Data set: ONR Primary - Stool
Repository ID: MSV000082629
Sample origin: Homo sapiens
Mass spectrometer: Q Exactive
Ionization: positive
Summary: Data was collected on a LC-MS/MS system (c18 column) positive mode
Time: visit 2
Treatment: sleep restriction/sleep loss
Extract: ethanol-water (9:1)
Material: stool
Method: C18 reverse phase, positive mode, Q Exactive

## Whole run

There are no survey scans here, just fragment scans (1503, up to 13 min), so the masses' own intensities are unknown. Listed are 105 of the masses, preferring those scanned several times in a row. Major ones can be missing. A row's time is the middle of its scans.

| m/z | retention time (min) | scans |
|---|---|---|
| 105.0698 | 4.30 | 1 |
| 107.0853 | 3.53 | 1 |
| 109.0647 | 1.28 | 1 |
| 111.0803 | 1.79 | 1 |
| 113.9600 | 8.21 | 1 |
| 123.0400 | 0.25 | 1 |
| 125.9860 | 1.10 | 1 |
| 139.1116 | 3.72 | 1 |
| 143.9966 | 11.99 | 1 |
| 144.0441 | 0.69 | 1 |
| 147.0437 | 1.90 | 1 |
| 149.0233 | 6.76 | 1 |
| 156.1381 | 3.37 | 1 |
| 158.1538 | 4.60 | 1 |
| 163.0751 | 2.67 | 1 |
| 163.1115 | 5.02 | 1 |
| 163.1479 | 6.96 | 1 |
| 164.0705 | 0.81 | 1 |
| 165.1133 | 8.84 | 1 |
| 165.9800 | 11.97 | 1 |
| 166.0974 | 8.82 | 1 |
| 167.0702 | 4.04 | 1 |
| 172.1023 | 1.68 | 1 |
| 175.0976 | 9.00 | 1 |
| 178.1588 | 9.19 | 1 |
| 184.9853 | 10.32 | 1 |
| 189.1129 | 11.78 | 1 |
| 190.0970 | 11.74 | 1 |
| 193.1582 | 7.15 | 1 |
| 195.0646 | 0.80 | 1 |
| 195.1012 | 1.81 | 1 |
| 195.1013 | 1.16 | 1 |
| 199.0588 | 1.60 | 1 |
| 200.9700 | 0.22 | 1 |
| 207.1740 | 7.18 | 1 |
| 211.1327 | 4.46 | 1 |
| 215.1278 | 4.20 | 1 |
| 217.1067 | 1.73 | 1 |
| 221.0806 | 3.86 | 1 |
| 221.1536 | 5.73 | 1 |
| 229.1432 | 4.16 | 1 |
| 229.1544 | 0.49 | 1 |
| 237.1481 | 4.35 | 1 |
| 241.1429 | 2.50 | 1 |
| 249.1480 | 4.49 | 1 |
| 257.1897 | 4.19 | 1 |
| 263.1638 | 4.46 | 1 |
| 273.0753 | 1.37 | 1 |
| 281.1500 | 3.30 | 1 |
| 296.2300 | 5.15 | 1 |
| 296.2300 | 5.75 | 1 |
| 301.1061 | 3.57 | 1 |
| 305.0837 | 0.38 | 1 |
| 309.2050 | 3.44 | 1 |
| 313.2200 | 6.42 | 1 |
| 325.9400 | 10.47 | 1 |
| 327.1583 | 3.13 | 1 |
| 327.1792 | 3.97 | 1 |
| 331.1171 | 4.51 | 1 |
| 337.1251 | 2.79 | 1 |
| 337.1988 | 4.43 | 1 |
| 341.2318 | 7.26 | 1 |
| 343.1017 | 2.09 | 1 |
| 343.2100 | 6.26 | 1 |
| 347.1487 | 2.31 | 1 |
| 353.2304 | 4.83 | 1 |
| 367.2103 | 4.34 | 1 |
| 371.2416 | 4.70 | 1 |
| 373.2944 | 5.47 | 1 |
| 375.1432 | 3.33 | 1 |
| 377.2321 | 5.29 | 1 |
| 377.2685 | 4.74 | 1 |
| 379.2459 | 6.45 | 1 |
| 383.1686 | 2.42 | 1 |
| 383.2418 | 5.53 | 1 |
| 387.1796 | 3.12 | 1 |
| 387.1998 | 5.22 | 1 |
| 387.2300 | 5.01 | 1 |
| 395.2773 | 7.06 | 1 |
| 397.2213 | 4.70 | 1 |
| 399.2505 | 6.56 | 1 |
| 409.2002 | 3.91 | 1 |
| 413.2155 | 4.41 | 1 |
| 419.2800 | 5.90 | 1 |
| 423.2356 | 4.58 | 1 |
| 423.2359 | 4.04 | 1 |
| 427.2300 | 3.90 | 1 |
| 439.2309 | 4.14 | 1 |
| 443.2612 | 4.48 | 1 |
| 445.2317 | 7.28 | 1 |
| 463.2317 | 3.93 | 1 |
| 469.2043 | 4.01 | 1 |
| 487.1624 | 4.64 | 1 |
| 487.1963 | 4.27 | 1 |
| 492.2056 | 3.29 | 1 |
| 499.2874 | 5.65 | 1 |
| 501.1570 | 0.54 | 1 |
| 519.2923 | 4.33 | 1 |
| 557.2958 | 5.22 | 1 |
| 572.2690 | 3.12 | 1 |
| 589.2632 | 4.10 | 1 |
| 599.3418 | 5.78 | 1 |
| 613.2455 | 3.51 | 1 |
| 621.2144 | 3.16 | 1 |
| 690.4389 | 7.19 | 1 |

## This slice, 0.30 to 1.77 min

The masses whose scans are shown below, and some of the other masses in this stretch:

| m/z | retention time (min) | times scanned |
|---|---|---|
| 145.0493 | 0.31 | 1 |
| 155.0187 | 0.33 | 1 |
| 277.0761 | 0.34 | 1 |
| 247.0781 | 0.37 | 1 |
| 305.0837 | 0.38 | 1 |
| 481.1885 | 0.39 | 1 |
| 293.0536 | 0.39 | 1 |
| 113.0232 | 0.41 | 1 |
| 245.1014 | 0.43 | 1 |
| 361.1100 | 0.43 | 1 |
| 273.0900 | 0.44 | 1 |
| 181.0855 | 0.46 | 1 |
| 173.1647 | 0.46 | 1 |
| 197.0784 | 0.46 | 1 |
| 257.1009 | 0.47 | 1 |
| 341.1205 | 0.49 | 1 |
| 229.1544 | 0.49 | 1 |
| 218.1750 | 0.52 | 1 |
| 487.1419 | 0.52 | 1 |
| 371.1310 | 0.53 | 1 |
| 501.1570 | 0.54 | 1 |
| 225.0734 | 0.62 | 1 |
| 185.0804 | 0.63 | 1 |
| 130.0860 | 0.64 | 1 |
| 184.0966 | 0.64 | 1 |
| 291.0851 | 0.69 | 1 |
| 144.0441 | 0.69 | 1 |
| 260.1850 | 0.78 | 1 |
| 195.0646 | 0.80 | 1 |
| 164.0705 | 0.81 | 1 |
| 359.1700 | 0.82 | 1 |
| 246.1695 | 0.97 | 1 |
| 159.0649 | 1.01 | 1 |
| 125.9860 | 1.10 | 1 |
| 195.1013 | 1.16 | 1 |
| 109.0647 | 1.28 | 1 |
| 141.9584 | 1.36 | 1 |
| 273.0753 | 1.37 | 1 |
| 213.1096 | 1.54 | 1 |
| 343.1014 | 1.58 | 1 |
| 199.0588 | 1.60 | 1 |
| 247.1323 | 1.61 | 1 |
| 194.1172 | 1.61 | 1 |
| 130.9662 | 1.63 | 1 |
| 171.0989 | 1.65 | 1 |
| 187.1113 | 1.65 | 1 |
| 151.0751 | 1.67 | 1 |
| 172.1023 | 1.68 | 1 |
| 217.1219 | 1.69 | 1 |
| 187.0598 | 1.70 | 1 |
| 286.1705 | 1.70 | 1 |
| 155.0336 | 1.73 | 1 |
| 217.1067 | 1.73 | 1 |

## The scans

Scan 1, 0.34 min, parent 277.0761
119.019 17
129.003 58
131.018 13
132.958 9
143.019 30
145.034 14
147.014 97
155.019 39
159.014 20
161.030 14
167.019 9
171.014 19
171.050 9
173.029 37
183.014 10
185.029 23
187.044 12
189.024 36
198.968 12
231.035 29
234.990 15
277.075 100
Precursor loses C2H6O to 231.035, C5H8O4 to 145.034, C6H10O4 to 131.018.

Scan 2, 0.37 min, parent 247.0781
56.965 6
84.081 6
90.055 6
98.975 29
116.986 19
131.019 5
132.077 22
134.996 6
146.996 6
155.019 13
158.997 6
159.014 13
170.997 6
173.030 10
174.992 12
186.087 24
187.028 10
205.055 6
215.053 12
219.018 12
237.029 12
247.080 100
Precursor loses CH4O to 215.053.

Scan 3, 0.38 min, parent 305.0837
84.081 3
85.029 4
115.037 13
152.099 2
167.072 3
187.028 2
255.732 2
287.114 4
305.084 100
Fragments with one fitting formula: 85.029 C4H5O2+, 84.081 C5H10N+.

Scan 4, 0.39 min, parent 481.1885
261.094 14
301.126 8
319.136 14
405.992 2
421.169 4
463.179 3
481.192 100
Likely formula C18H34O13 ([M+Na]+, ion C18H34NaO13+). This scan alone may not settle the call. (p = 0.85).
Peak assignments:
- 261.094: C9H18NaO7+
- 301.126: C12H22NaO7+ (C6H12O6 lost)
- 319.136: C12H24NaO8+ (C6H10O5 lost)
- 421.169: C16H30NaO11+ (C2H4O2 lost)
- 463.179: C18H32NaO12+ (H2O lost)
- 481.192: C18H34NaO13+ (precursor)

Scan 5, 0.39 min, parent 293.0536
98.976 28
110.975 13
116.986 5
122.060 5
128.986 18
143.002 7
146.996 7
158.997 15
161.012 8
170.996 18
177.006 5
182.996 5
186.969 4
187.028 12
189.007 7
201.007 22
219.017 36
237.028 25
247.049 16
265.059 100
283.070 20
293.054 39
Likely calcium adduct ion: CaC9H17O8+. (p = 0.96)

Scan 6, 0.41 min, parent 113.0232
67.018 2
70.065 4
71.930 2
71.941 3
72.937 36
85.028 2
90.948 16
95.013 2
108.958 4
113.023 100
Fragments with one fitting formula: 95.013 C5H3O2+.

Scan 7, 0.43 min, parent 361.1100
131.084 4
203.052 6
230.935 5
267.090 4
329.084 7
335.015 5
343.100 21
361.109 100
Tentative composition C13H22NaO10+. (p = 0.68).
Peak assignments:
- 203.052: C6H12NaO6+ (C7H10O4 lost)
- 329.084: C12H18NaO9+ (CH4O lost)
- 343.100: C13H20NaO9+ (H2O lost)
- 361.109: C13H22NaO10+ (precursor)

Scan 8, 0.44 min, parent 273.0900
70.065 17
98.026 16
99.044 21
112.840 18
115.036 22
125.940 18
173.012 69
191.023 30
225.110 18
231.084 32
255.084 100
Fragments with one fitting formula: 99.044 C5H7O2+, 70.065 C4H8N+.

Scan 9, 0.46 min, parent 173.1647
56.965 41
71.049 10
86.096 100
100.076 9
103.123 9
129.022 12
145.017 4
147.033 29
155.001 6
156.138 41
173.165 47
Likely formula C9H20N2O ([M+H]+, ion C9H21N2O+). (p = 0.92). Likely class: Carboximidic acids and derivatives. This scan alone may not settle the call.
Peak assignments:
- 71.049: C4H7O+ (C5H14N2 lost)
- 86.096: C5H12N+ (C4H9NO lost)
- 100.076: C5H10NO+ (C4H11N lost)
- 103.123: C5H15N2+ (C4H6O lost)
- 156.138: C9H18NO+ (NH3 lost)
- 173.165: C9H21N2O+ (precursor)

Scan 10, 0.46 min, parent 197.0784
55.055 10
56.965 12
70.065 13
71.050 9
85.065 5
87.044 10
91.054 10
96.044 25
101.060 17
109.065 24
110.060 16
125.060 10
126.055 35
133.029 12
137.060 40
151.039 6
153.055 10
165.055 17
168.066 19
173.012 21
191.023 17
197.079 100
Fragments with one fitting formula: 168.066 C8H10NO3+, 153.055 C8H9O3+, 126.055 C6H8NO2+, 125.060 C7H9O2+, 101.060 C5H9O2+, 87.044 C4H7O2+, 85.065 C5H9O+, 71.050 C4H7O+, 55.055 C4H7+.

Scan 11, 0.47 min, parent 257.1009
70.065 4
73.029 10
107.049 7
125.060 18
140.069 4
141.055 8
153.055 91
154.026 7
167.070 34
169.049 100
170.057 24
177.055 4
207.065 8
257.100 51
Tentative composition C12H17O6+. (p = 0.56).
Peak assignments:
- 73.029: C3H5O2+ (C9H12O4 lost)
- 107.049: C7H7O+ (C5H10O5 lost)
- 125.060: C7H9O2+ (C5H8O4 lost)
- 141.055: C7H9O3+ (C5H8O3 lost)
- 153.055: C8H9O3+ (C4H8O3 lost)
- 167.070: C9H11O3+ (C3H6O3 lost)
- 169.049: C8H9O4+ (C4H8O2 lost)
- 170.057: C8H10O4+•
- 177.055: C10H9O3+
- 207.065: C11H11O4+
- 257.100: C12H17O6+ (precursor)

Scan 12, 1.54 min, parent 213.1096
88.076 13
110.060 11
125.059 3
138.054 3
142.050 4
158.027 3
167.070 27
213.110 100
Fragments with one fitting formula: 142.050 C6H8NO3+, 88.076 C4H10NO+.

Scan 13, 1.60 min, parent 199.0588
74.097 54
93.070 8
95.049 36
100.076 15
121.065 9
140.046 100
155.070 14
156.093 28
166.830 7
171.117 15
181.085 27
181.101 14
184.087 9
Likely formula C9H10O5 ([M+H]+, ion C9H11O5+).

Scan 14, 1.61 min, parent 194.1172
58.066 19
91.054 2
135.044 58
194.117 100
Likely formula C11H16NO2 ([M]+, ion C11H16NO2+). (p = 0.87).
Possible structures for C11H16NO2 [M]+ (probability):
- 52% (4-carboxyphenyl)methyl-trimethylazanium, C[N+](C)(C)Cc1ccc(C(=O)O)cc1
- 6% (3-carboxyphenyl)methyl-trimethylazanium, C[N+](C)(C)Cc1cccc(C(=O)O)c1
- 42% something else
Peak assignments:
- 58.066: C3H8N+ (C8H8O2 lost)
- 91.054: C7H7+ (C4H9NO2 lost)
- 135.044: C8H7O2+ (C3H9N lost)
- 194.117: C11H16NO2+ (precursor)

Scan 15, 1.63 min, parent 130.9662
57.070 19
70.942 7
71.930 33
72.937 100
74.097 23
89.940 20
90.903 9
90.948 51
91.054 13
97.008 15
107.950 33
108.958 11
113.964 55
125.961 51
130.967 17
Likely inorganic or metal-containing ion. (p = 0.80)

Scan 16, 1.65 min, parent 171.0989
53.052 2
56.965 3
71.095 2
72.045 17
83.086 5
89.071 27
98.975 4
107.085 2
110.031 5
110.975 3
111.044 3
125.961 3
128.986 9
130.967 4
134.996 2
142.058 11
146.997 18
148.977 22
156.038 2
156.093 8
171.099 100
Fragments with one fitting formula: 111.044 C6H7O2+.

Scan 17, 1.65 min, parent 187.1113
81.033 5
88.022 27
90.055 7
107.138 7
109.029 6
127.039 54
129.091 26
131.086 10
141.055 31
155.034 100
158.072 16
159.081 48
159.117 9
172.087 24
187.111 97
Tentative composition C13H15O+. Much of the strong signal is not assigned to this ion.

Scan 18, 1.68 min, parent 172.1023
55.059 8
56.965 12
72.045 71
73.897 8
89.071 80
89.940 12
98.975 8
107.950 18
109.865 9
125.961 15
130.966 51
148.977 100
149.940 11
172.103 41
Unassigned.

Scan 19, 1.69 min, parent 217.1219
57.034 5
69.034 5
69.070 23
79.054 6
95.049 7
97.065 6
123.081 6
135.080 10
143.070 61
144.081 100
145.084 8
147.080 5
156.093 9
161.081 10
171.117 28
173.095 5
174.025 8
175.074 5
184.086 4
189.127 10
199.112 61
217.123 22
Ion formula C14H17O2+; adduct and structure open. Much of the strong signal is not assigned to this ion.

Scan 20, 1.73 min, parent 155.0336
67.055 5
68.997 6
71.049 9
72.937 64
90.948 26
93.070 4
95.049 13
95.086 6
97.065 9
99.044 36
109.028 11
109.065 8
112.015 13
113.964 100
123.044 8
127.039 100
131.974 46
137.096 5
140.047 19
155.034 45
Likely formula C7H6O4 ([M+H]+, ion C7H7O4+). Much of the strong signal is not assigned to this ion.

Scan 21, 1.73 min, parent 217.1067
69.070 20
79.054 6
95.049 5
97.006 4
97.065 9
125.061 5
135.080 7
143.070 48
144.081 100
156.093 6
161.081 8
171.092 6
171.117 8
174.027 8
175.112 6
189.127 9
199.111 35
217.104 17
Tentative composition C10H17O5+. This ion alone may not settle the call. Much of the strong signal is not assigned to this ion.

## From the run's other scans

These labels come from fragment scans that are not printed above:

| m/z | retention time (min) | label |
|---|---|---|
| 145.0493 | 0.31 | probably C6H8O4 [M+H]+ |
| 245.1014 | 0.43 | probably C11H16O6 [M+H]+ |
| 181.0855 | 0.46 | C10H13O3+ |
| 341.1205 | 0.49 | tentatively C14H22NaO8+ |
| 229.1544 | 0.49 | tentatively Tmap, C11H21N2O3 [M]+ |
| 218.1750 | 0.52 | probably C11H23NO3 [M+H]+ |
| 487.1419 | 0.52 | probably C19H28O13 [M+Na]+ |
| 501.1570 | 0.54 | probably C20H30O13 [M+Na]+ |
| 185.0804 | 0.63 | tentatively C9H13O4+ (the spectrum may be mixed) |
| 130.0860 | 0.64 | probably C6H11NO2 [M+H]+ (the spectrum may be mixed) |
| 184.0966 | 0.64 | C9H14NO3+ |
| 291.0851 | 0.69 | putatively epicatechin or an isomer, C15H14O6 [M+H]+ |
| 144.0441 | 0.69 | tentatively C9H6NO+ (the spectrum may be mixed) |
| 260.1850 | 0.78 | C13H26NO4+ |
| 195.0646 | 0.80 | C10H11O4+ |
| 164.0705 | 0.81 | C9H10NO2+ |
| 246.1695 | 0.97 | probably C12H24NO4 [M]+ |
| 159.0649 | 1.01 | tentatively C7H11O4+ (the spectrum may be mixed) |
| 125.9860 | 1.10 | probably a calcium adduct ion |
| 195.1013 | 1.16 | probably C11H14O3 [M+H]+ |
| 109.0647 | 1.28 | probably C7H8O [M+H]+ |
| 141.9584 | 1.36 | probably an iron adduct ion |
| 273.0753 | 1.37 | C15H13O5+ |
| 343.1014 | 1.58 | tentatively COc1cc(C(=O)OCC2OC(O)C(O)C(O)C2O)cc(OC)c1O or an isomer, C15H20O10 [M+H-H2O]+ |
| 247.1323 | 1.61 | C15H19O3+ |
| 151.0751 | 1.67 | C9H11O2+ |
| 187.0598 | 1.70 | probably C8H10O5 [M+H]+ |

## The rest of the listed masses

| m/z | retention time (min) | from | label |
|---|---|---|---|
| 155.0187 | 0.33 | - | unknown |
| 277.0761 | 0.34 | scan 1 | unknown |
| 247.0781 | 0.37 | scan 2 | unknown |
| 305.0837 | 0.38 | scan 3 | unknown |
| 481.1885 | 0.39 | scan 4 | probably C18H34O13 [M+Na]+ |
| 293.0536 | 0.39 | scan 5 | probably a calcium adduct ion |
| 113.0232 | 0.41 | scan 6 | unknown |
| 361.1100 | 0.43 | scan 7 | tentatively C13H22NaO10+ |
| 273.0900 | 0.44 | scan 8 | unknown |
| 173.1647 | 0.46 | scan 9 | probably C9H20N2O [M+H]+ |
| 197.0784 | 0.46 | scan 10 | unknown |
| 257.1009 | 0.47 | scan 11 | tentatively C12H17O6+ |
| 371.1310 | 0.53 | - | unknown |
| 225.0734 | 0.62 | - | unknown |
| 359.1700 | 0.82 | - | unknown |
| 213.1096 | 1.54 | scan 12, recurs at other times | unknown (perhaps background, or a peak's tail) |
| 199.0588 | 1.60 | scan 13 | probably C9H10O5 [M+H]+ |
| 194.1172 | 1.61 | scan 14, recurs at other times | probably C11H16NO2 [M]+ (perhaps background, or a peak's tail) |
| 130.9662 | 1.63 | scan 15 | probably an inorganic or metal-containing ion |
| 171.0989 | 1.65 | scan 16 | unknown |
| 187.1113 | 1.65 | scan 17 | tentatively C13H15O+ (the spectrum may be mixed) |
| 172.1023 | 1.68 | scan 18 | unknown |
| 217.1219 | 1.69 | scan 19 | probably C14H17O2+ (the spectrum may be mixed) |
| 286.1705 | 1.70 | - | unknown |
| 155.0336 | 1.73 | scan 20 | probably C7H6O4 [M+H]+ (the spectrum may be mixed) |
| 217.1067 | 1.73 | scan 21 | tentatively C10H17O5+ (the spectrum may be mixed) |